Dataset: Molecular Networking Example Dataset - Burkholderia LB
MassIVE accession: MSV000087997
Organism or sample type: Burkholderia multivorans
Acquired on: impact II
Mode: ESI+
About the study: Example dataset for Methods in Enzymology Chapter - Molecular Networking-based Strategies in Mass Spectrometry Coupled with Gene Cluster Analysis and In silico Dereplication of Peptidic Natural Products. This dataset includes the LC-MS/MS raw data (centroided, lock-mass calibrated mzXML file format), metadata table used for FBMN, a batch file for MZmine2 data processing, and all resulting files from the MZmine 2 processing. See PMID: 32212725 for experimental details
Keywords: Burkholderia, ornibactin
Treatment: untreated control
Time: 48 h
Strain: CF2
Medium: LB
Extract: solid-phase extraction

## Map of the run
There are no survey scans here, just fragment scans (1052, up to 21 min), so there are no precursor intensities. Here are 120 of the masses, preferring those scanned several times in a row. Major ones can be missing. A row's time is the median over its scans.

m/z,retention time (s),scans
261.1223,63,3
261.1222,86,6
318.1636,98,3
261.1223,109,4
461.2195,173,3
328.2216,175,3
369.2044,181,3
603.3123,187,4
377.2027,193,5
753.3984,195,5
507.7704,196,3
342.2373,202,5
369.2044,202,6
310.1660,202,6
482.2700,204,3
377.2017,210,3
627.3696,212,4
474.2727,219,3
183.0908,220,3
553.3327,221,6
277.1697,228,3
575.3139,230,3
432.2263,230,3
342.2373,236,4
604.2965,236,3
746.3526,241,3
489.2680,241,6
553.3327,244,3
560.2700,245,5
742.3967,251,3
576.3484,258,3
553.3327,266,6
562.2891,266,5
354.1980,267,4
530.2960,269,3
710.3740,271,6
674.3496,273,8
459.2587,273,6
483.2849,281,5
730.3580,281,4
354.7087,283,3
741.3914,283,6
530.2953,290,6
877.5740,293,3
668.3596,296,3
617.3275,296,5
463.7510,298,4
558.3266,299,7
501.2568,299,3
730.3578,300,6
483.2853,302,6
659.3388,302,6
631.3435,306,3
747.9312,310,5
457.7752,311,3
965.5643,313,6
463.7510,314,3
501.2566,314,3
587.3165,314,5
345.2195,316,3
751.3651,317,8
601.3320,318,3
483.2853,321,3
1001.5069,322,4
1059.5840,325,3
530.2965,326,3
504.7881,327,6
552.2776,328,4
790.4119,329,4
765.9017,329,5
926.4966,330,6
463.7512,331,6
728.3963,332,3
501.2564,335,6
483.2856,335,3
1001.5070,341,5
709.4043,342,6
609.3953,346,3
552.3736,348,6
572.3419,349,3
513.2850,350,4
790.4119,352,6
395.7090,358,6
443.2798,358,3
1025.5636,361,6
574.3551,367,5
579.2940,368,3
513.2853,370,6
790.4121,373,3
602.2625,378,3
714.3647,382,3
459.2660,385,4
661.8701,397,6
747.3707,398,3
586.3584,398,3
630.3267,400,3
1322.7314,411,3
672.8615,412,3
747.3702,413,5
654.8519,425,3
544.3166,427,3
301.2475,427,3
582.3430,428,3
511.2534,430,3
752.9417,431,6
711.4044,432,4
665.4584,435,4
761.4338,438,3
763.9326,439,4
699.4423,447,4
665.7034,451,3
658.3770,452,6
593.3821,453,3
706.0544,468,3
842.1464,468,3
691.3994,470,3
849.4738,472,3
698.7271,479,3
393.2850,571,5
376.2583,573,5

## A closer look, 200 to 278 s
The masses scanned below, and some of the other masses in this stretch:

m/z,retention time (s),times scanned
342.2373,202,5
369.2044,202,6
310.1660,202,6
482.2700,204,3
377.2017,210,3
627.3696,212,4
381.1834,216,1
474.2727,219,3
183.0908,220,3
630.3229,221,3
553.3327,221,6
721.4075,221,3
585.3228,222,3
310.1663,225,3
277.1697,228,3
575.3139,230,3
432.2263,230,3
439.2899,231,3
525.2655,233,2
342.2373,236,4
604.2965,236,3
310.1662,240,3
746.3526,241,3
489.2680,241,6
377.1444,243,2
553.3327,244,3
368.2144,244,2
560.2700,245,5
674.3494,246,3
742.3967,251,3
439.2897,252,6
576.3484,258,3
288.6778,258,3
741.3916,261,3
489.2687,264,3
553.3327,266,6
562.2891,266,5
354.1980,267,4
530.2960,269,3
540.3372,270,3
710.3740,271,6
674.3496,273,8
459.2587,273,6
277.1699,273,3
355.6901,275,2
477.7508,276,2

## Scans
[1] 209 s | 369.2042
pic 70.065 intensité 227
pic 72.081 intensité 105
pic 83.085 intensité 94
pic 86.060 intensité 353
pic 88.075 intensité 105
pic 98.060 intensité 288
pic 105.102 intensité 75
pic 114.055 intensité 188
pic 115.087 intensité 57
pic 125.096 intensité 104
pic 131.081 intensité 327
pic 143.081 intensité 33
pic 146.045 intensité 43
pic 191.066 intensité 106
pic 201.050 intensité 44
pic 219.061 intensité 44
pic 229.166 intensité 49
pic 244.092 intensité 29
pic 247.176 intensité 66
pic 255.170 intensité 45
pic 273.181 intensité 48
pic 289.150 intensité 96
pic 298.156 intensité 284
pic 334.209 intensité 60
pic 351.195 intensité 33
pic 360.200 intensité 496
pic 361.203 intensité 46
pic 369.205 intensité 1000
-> Fragments with one fitting formula: 115.087 C5H11N2O+, 105.102 C4H13N2O+, 88.075 C4H10NO+, 86.060 C4H8NO+, 83.085 C6H11+, 72.081 C4H10N+, 70.065 C4H8N+. Often a marker: 70.065 (proline immonium); isomers are possible.

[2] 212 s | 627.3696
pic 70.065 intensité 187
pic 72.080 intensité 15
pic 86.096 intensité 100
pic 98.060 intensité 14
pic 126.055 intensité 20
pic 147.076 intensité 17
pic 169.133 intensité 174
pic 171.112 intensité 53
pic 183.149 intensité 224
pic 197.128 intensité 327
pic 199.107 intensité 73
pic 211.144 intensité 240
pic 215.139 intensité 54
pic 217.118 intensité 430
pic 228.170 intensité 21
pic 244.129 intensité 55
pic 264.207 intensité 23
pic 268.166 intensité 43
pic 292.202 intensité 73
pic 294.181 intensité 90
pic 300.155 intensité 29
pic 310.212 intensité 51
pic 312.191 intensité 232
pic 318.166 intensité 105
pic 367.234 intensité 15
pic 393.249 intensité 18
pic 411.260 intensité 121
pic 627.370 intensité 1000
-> Tentatively CCC(C)C(NC(=O)C1CCCN1C(=O)C(N)C(C)C)C(=O)NC(C(=O)N1CCCC1C(=O)NC(C(=O)O)C(C)O)C(C)O or a related isomer (C29H50N6O9, [M+H]+). (p = 0.52).
Chance of each structure for C29H50N6O9 [M+H]+: CCC(C)C(NC(=O)C1CCCN1C(=O)C(N)C(C)C)C(=O)NC(C(=O)N1CCCC1C(=O)NC(C(=O)O)C(C)O)C(C)O 12%; CC(C)CC(NC(=O)C1CCCN1C(=O)C(N)C(C)C)C(=O)NC(C(=O)N1CCCC1C(=O)NC(C(=O)O)C(C)O)C(C)O (in silico) 3%; not listed 85%
Peaks: 70.065 C4H8N+; 86.096 C5H12N+; 126.055 C6H8NO2+; 169.133 C9H17N2O+; 171.112 C8H15N2O2+; 197.128 C10H17N2O2+; 199.107 C9H15N2O3+; 215.139 C10H19N2O3+; 228.170 C11H22N3O2+; 244.129 C10H18N3O4+; 264.207 C15H26N3O+; 268.166 C13H22N3O3+; 292.202 C16H26N3O2+; 294.181 C15H24N3O3+; 300.155 C13H22N3O5+; 310.212 C16H28N3O3+; 312.191 C15H26N3O4+; 318.166 C13H24N3O6+; 627.370 precursor

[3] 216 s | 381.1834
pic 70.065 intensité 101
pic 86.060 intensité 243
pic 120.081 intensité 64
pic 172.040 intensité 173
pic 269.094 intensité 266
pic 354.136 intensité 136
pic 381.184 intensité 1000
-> Candidate ion formulas, none certain: C19H29N2O4S+, score 0.20. Fragments with one fitting formula: 120.081 C8H10N+, 86.060 C4H8NO+, 70.065 C4H8N+. Often a marker: 120.081 (phenylalanine immonium), 70.065 (proline immonium); isomers are possible.

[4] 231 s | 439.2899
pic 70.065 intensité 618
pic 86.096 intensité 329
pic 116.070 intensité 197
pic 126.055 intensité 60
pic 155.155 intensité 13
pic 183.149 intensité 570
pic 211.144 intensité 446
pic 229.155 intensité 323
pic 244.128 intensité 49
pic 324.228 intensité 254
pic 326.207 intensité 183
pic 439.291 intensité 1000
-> Likely formula C22H38N4O5 ([M+H]+, ion C22H39N4O5+). (p = 0.98).
Chance of each structure for C22H38N4O5 [M+H]+: CC(C)CC(N)C(=O)N1CCCC1C(=O)N1CCCC1C(=O)NC(CC(C)C)C(=O)O 4%; CCC(C)C(NC(=O)C1CCCN1C(=O)C1CCCN1C(=O)C(N)CC(C)C)C(=O)O (in silico) 4%; CCC(C)C(N)C(=O)N1CCCC1C(=O)N1CCCC1C(=O)NC(C(=O)O)C(C)CC (in silico) 3%; CCC(C)C(N)C(=O)N1CCCC1C(=O)N1CCCC1C(=O)NC(CC(C)C)C(=O)O (in silico) 3%; not listed 86%
Peaks: 70.065 C4H8N+; 86.096 C5H12N+; 116.070 C5H10NO2+; 126.055 C6H8NO2+; 229.155 C11H21N2O3+; 244.128 C10H18N3O4+; 324.228 C17H30N3O3+; 326.207 C16H28N3O4+; 439.291 precursor

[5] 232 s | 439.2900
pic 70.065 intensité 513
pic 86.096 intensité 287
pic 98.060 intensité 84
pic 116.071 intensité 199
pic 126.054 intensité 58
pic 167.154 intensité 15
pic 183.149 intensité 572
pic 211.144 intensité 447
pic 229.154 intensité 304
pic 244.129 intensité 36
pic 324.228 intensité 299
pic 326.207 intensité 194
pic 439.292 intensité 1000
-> Likely formula C22H38N4O5 ([M+H]+, ion C22H39N4O5+). (p = 0.98). Class: Polypeptides.
Chance of each structure for C22H38N4O5 [M+H]+: CC(C)CC(N)C(=O)N1CCCC1C(=O)N1CCCC1C(=O)NC(CC(C)C)C(=O)O 4%; CCC(C)C(NC(=O)C1CCCN1C(=O)C1CCCN1C(=O)C(N)CC(C)C)C(=O)O (in silico) 4%; CCC(C)C(N)C(=O)N1CCCC1C(=O)N1CCCC1C(=O)NC(C(=O)O)C(C)CC (in silico) 3%; CCC(C)C(N)C(=O)N1CCCC1C(=O)N1CCCC1C(=O)NC(CC(C)C)C(=O)O (in silico) 3%; not listed 86%
Peaks: 70.065 C4H8N+; 86.096 C5H12N+; 98.060 C5H8NO+; 116.071 C5H10NO2+; 126.054 C6H8NO2+; 229.154 C11H21N2O3+; 244.129 C10H18N3O4+; 324.228 C17H30N3O3+; 326.207 C16H28N3O4+; 439.292 precursor

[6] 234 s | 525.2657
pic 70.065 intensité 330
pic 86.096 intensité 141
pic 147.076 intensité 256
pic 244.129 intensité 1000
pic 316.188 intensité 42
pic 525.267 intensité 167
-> Likely formula C23H36N6O8 ([M+H]+, ion C23H37N6O8+). (p = 0.92).
Chance of each structure for C23H36N6O8 [M+H]+: CC(C)CC(NC(=O)CNC(=O)C1CCC(=O)N1)C(=O)N1CCCC1C(=O)NC(CCC(N)=O)C(=O)O (in silico) 9%; CCC(C)C(NC(=O)CNC(=O)C1CCC(=O)N1)C(=O)N1CCCC1C(=O)NC(CCC(N)=O)C(=O)O (in silico) 4%; not listed 87%
Peaks: 70.065 C4H8N+; 86.096 C5H12N+; 147.076 C5H11N2O3+; 244.129 C10H18N3O4+; 525.267 precursor

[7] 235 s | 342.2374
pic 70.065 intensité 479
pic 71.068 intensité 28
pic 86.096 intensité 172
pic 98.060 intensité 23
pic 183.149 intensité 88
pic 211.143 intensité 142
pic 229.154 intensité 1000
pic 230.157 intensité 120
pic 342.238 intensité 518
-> Likely formula C17H31N3O4 ([M+H]+, ion C17H32N3O4+). (p = 0.78).
Chance of each structure for C17H31N3O4 [M+H]+: diprotin A, CCC(C)C(N)C(=O)N1CCCC1C(=O)NC(C(=O)O)C(C)CC 19%; Leu-Pro-Ile, CCC(C)C(NC(=O)C1CCCN1C(=O)C(N)CC(C)C)C(=O)O 5%; Ile-Pro-Leu, CCC(C)C(N)C(=O)N1CCCC1C(=O)NC(CC(C)C)C(=O)O 4%; not listed 72%
Peaks: 70.065 C4H8N+; 86.096 C5H12N+; 229.154 C11H21N2O3+; 342.238 precursor

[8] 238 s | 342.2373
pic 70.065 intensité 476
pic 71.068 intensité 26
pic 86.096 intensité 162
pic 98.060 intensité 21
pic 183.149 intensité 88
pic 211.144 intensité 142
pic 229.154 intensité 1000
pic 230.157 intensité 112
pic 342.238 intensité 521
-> Likely formula C17H31N3O4 ([M+H]+, ion C17H32N3O4+). (p = 0.78).
Chance of each structure for C17H31N3O4 [M+H]+: diprotin A, CCC(C)C(N)C(=O)N1CCCC1C(=O)NC(C(=O)O)C(C)CC 19%; Leu-Pro-Ile, CCC(C)C(NC(=O)C1CCCN1C(=O)C(N)CC(C)C)C(=O)O 5%; Ile-Pro-Leu, CCC(C)C(N)C(=O)N1CCCC1C(=O)NC(CC(C)C)C(=O)O 4%; not listed 72%
Peaks: 70.065 C4H8N+; 86.096 C5H12N+; 229.154 C11H21N2O3+; 342.238 precursor

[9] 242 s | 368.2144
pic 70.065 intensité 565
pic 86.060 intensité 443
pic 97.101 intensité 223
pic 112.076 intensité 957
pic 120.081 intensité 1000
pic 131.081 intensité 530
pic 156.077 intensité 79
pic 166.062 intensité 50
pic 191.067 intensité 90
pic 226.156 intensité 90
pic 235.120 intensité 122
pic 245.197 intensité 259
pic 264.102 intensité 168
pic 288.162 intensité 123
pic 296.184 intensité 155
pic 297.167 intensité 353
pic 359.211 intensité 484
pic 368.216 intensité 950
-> Fragments with one fitting formula: 120.081 C8H10N+, 97.101 C7H13+, 86.060 C4H8NO+, 70.065 C4H8N+. Often a marker: 120.081 (phenylalanine immonium), 70.065 (proline immonium); isomers are possible.

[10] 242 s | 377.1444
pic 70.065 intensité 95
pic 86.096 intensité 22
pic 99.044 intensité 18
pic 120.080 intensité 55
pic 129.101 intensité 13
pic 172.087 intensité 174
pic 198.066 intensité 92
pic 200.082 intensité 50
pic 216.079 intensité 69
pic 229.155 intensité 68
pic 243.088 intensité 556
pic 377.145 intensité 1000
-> Level 3: C17H20N4O6 | [M+H]+ | Riboflavin or isomer | Cc1cc2nc3c(=O)[nH]c(=O)nc-3n(CC(O)C(O)C(O)CO)c2cc1C.
Peaks: 99.044 C5H7O2+; 172.087 C10H10N3+; 198.066 C11H8N3O+; 200.082 C11H10N3O+; 377.145 precursor

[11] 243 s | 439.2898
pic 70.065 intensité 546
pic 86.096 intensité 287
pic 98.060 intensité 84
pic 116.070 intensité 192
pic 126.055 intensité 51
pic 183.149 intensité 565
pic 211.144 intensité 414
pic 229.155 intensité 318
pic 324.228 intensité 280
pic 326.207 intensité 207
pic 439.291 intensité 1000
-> Likely formula C22H38N4O5 ([M+H]+, ion C22H39N4O5+). (p = 0.98).
Chance of each structure for C22H38N4O5 [M+H]+: CC(C)CC(N)C(=O)N1CCCC1C(=O)N1CCCC1C(=O)NC(CC(C)C)C(=O)O 4%; CCC(C)C(NC(=O)C1CCCN1C(=O)C1CCCN1C(=O)C(N)CC(C)C)C(=O)O (in silico) 4%; CCC(C)C(N)C(=O)N1CCCC1C(=O)N1CCCC1C(=O)NC(C(=O)O)C(C)CC (in silico) 3%; CCC(C)C(N)C(=O)N1CCCC1C(=O)N1CCCC1C(=O)NC(CC(C)C)C(=O)O (in silico) 3%; not listed 86%
Peaks: 70.065 C4H8N+; 86.096 C5H12N+; 98.060 C5H8NO+; 116.070 C5H10NO2+; 126.055 C6H8NO2+; 229.155 C11H21N2O3+; 324.228 C17H30N3O3+; 326.207 C16H28N3O4+; 439.291 precursor

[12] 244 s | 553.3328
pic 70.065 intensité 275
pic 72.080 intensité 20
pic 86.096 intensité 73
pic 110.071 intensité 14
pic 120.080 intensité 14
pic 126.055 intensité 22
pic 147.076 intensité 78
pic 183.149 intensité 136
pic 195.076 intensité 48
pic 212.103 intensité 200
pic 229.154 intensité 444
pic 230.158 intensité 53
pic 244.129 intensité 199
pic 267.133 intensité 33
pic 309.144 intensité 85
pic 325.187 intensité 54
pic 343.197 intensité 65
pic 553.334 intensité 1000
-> Likely formula C26H44N6O7 ([M+H]+, ion C26H45N6O7+). (p = 0.96).
Peaks: 70.065 C4H8N+; 72.080 C4H10N+; 86.096 C5H12N+; 126.055 C6H8NO2+; 147.076 C5H11N2O3+; 195.076 C9H11N2O3+; 212.103 C9H14N3O3+; 229.154 C11H21N2O3+; 244.129 C10H18N3O4+; 309.144 C15H21N2O5+; 325.187 C15H25N4O4+; 343.197 C15H27N4O5+; 553.334 precursor

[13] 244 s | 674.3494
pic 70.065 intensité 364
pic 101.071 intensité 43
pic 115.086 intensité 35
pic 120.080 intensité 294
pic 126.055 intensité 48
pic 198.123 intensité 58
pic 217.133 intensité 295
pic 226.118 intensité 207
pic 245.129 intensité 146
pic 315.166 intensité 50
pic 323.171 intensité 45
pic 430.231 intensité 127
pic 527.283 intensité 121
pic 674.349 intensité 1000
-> Likely formula C32H47N7O9 ([M+H]+, ion C32H48N7O9+). (p = 0.97).
Chance of each structure for C32H47N7O9 [M+H]+: CC(C)C(NC(=O)C(CO)NC(=O)C(CCC(N)=O)NC(=O)C1CCCN1C(=O)C1CCCN1C(=O)C(N)Cc1ccccc1)C(=O)O 61%; not listed 39%
Peaks: 70.065 C4H8N+; 101.071 C4H9N2O+; 115.086 C5H11N2O+; 120.080 C8H10N+; 126.055 C6H8NO2+; 198.123 C9H16N3O2+; 217.133 C13H17N2O+; 226.118 C10H16N3O3+; 245.129 C14H17N2O2+; 674.349 precursor

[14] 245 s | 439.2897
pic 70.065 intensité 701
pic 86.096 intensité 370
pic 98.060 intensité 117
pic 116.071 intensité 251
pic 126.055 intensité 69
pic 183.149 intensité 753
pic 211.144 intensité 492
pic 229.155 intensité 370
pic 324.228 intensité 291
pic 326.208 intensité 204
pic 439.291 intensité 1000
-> Likely formula C22H38N4O5 ([M+H]+, ion C22H39N4O5+). (p = 0.98). Class: Polypeptides.
Chance of each structure for C22H38N4O5 [M+H]+: CC(C)CC(N)C(=O)N1CCCC1C(=O)N1CCCC1C(=O)NC(CC(C)C)C(=O)O 4%; CCC(C)C(NC(=O)C1CCCN1C(=O)C1CCCN1C(=O)C(N)CC(C)C)C(=O)O (in silico) 4%; CCC(C)C(N)C(=O)N1CCCC1C(=O)N1CCCC1C(=O)NC(C(=O)O)C(C)CC (in silico) 3%; CCC(C)C(N)C(=O)N1CCCC1C(=O)N1CCCC1C(=O)NC(CC(C)C)C(=O)O (in silico) 3%; not listed 86%
Peaks: 70.065 C4H8N+; 86.096 C5H12N+; 98.060 C5H8NO+; 116.071 C5H10NO2+; 126.055 C6H8NO2+; 229.155 C11H21N2O3+; 324.228 C17H30N3O3+; 439.291 precursor

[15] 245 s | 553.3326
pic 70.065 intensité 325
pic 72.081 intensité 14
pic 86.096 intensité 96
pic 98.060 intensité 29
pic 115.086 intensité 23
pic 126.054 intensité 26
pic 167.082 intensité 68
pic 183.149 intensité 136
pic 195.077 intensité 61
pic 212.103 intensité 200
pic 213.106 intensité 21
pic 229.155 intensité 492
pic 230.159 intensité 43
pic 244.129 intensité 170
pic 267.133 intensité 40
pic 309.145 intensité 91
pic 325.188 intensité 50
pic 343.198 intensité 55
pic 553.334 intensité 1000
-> Likely formula C26H44N6O7 ([M+H]+, ion C26H45N6O7+). (p = 0.97).
Peaks: 70.065 C4H8N+; 86.096 C5H12N+; 98.060 C5H8NO+; 115.086 C5H11N2O+; 126.054 C6H8NO2+; 167.082 C8H11N2O2+; 195.077 C9H11N2O3+; 212.103 C9H14N3O3+; 229.155 C11H21N2O3+; 244.129 C10H18N3O4+; 309.145 C15H21N2O5+; 325.188 C15H25N4O4+; 553.334 precursor

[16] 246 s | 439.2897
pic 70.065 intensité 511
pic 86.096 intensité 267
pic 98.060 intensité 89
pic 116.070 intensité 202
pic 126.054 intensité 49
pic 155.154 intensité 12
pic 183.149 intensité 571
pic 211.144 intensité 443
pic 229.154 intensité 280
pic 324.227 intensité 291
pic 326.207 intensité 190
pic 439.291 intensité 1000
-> Likely formula C22H38N4O5 ([M+H]+, ion C22H39N4O5+). (p = 0.98).
Chance of each structure for C22H38N4O5 [M+H]+: CC(C)CC(N)C(=O)N1CCCC1C(=O)N1CCCC1C(=O)NC(CC(C)C)C(=O)O 4%; CCC(C)C(NC(=O)C1CCCN1C(=O)C1CCCN1C(=O)C(N)CC(C)C)C(=O)O (in silico) 4%; CCC(C)C(N)C(=O)N1CCCC1C(=O)N1CCCC1C(=O)NC(C(=O)O)C(C)CC (in silico) 3%; CCC(C)C(N)C(=O)N1CCCC1C(=O)N1CCCC1C(=O)NC(CC(C)C)C(=O)O (in silico) 3%; not listed 86%
Peaks: 70.065 C4H8N+; 86.096 C5H12N+; 98.060 C5H8NO+; 116.070 C5H10NO2+; 126.054 C6H8NO2+; 229.154 C11H21N2O3+; 324.227 C17H30N3O3+; 326.207 C16H28N3O4+; 439.291 precursor

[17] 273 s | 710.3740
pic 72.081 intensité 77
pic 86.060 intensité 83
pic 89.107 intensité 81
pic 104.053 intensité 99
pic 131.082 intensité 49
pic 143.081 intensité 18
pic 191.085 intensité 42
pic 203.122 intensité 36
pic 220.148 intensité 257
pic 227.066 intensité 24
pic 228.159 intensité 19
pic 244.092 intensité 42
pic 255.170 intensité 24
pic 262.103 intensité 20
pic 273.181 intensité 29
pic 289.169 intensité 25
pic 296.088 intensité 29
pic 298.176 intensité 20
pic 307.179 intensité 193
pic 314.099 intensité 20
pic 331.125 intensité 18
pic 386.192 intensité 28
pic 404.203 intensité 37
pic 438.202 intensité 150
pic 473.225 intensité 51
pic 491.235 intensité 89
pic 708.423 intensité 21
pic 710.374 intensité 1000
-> Likely formula C29H55N7O11S ([M+H]+, ion C29H56N7O11S+). (p = 0.75).
Peaks: 72.081 C4H10N+; 86.060 C4H8NO+; 89.107 C4H13N2+; 104.053 C4H10NS+; 131.082 C5H11N2O2+; 143.081 C6H11N2O2+; 203.122 C9H19N2OS+; 220.148 C9H22N3OS+; 228.159 C12H22NO3+; 255.170 C13H23N2O3+; 438.202 C16H32N5O7S+; 710.374 precursor

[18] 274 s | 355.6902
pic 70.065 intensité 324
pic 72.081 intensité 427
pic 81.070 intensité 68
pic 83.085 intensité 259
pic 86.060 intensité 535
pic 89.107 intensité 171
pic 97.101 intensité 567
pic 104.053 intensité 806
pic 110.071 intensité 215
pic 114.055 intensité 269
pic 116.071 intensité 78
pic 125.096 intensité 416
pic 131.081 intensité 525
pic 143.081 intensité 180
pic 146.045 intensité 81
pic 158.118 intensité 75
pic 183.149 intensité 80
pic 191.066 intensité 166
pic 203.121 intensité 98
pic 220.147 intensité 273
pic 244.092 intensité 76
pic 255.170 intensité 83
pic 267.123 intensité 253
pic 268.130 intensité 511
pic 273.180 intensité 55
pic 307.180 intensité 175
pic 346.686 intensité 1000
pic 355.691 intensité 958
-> Fragments with one fitting formula: 116.071 C5H10NO2+, 97.101 C7H13+, 89.107 C4H13N2+, 86.060 C4H8NO+, 83.085 C6H11+, 72.081 C4H10N+, 70.065 C4H8N+. Often a marker: 70.065 (proline immonium); isomers are possible.

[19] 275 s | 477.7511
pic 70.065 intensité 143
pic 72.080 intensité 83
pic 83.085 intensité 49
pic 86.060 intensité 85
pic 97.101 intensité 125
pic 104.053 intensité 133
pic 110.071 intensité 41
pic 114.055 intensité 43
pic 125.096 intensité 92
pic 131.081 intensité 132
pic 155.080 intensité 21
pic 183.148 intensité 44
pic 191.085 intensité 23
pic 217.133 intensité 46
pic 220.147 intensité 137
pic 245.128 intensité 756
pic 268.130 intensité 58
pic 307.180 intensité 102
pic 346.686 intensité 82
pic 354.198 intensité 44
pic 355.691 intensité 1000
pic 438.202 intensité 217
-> Fragments with one fitting formula: 97.101 C7H13+, 86.060 C4H8NO+, 72.080 C4H10N+, 70.065 C4H8N+.

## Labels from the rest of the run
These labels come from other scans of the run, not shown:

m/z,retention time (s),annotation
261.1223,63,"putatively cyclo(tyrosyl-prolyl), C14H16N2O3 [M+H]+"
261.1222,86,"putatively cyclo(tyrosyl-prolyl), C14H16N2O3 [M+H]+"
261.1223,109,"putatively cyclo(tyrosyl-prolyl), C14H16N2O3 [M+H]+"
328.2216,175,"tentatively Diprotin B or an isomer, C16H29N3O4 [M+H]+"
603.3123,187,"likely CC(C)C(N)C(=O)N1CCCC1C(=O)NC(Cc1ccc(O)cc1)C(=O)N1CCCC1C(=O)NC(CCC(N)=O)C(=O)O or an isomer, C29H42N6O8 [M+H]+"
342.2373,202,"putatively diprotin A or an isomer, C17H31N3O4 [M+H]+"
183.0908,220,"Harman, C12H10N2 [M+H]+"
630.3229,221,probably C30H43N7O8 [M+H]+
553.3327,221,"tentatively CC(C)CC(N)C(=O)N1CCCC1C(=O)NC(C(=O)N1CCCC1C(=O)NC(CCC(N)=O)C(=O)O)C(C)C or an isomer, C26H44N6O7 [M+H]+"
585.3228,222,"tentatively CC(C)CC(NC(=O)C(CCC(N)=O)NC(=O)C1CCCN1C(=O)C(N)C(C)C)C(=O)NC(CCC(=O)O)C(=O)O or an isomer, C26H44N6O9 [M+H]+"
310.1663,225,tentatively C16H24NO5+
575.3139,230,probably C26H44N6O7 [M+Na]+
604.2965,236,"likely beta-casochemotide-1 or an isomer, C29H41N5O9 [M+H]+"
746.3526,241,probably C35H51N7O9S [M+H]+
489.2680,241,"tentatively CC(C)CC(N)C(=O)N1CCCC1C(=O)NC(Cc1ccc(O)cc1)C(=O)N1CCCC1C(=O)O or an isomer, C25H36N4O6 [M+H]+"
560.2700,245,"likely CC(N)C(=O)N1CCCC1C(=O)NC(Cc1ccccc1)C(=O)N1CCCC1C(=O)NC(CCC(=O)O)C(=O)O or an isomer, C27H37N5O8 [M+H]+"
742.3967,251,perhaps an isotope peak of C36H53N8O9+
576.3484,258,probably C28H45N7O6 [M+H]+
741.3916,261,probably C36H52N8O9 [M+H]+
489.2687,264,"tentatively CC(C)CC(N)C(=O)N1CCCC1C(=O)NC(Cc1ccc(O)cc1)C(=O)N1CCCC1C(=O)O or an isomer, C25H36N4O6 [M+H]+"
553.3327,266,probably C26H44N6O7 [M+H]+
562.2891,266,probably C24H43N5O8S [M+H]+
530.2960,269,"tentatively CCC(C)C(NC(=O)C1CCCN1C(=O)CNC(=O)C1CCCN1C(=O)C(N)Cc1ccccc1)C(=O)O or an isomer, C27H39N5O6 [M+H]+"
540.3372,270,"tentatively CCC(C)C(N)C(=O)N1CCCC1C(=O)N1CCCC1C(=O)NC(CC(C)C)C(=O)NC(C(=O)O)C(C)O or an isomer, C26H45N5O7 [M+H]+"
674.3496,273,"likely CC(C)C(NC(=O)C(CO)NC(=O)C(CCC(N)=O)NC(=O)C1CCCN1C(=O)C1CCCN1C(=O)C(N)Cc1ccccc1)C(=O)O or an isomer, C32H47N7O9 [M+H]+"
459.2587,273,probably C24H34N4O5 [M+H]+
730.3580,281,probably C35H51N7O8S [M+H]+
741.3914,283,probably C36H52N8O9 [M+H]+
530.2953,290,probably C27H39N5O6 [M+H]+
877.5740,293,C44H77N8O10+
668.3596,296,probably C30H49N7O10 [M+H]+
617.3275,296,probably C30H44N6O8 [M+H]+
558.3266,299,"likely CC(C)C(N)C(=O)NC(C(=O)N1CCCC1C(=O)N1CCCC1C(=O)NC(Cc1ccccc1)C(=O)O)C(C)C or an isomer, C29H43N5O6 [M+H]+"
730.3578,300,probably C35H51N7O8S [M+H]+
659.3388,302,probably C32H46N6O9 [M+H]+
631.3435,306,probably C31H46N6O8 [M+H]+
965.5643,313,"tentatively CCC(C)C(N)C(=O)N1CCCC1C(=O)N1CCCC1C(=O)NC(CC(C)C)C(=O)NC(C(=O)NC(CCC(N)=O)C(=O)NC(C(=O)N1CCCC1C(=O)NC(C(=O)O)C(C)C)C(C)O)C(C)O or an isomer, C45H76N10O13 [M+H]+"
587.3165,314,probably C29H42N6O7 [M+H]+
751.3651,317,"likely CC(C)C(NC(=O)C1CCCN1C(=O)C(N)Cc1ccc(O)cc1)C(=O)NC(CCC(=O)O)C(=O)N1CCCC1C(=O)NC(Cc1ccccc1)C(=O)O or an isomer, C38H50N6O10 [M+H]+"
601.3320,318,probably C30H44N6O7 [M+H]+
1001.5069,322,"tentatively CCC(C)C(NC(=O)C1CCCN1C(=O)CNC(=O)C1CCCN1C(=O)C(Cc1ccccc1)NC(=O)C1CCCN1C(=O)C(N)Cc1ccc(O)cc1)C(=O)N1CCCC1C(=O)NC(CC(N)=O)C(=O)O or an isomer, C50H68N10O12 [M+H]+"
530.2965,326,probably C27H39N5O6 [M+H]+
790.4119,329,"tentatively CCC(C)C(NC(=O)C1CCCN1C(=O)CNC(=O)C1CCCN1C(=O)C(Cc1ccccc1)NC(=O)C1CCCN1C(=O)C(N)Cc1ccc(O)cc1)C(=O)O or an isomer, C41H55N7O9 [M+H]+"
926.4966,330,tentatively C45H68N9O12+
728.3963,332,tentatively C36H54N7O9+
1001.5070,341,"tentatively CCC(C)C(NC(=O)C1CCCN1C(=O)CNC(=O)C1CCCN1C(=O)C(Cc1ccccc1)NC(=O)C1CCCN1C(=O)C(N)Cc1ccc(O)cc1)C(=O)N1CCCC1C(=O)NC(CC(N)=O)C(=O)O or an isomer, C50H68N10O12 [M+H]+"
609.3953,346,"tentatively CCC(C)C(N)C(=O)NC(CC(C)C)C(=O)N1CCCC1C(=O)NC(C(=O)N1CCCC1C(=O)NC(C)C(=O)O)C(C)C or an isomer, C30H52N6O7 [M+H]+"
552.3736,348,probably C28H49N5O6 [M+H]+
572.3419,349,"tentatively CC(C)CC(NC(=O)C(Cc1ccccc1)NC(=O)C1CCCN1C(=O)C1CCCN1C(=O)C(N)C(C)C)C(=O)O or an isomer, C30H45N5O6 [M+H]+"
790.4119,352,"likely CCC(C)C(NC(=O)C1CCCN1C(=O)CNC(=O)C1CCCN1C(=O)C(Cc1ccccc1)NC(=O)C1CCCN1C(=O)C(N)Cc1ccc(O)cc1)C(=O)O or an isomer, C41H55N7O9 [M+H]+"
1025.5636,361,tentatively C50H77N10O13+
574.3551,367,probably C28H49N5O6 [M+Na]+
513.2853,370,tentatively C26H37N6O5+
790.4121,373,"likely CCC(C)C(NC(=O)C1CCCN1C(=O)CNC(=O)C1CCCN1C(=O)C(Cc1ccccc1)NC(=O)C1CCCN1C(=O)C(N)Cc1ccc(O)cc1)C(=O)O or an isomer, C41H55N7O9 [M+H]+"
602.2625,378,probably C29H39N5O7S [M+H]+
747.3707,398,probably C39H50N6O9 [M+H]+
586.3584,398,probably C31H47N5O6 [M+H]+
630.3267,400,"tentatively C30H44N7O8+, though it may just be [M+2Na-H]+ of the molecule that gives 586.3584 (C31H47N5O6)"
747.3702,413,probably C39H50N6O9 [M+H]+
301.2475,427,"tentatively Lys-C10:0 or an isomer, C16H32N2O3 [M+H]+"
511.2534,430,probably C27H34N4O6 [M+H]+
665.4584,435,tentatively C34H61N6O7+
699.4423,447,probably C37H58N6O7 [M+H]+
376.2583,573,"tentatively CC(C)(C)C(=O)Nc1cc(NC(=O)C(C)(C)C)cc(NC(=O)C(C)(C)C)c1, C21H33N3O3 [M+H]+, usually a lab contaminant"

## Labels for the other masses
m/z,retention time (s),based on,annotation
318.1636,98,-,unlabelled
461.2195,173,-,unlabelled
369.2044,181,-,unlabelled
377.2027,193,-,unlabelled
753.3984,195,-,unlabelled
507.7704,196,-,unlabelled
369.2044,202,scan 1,unlabelled
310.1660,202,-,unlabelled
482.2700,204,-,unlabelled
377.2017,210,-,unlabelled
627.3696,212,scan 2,"tentatively CCC(C)C(NC(=O)C1CCCN1C(=O)C(N)C(C)C)C(=O)NC(C(=O)N1CCCC1C(=O)NC(C(=O)O)C(C)O)C(C)O or an isomer, C29H50N6O9 [M+H]+"
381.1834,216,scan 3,unlabelled
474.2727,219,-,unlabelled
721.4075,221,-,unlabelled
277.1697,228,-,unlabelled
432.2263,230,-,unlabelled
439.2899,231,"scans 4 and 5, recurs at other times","probably C22H38N4O5 [M+H]+ (perhaps background, or a peak's tail)"
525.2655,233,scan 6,probably C23H36N6O8 [M+H]+
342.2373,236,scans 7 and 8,probably C17H31N3O4 [M+H]+
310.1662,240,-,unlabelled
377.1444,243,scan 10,"tentatively Riboflavin or an isomer, C17H20N4O6 [M+H]+"
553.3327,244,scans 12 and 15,probably C26H44N6O7 [M+H]+
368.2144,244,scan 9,unlabelled
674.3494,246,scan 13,probably C32H47N7O9 [M+H]+
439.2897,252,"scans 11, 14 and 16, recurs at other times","probably C22H38N4O5 [M+H]+ (perhaps background, or a peak's tail)"
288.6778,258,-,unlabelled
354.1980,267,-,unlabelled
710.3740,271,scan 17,probably C29H55N7O11S [M+H]+
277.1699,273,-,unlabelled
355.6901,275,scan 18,unlabelled
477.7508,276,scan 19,unlabelled
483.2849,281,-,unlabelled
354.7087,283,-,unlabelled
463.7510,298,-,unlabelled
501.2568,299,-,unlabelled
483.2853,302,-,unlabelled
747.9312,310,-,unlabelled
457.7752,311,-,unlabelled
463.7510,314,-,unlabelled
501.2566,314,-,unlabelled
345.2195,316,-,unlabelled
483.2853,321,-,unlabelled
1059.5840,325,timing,probably [2M+H]+ of the molecule that gives 530.2965 (C27H39N5O6)
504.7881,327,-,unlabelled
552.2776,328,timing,probably [M+Na]+ of the molecule that gives 530.2965 (C27H39N5O6)
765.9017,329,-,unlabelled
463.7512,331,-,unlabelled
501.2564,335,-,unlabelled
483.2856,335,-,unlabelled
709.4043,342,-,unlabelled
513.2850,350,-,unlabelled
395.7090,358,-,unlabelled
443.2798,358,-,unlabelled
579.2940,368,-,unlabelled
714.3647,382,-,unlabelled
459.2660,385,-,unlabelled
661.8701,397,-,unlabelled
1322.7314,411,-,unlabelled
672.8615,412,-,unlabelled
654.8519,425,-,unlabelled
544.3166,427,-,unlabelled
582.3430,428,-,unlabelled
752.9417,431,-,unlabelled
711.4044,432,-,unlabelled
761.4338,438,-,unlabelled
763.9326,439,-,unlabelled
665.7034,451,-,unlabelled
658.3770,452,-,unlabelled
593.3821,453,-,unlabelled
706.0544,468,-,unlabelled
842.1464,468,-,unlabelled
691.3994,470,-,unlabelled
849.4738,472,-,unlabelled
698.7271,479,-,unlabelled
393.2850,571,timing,"probably [M+NH4]+ of the molecule that gives 376.2583 (C21H33N3O3), usually a lab contaminant"

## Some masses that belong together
- At 326 s, 3 masses probably come from one molecule, C27H39N5O6: 530.2965 [M+H]+, 552.2776 [M+Na]+ and 1059.5840 [2M+H]+.
- At 573 s, 2 masses probably come from one molecule, tentatively CC(C)(C)C(=O)Nc1cc(NC(=O)C(C)(C)C)cc(NC(=O)C(C)(C)C)c1 (C21H33N3O3), usually a lab contaminant: 376.2583 [M+H]+ and 393.2850 [M+NH4]+.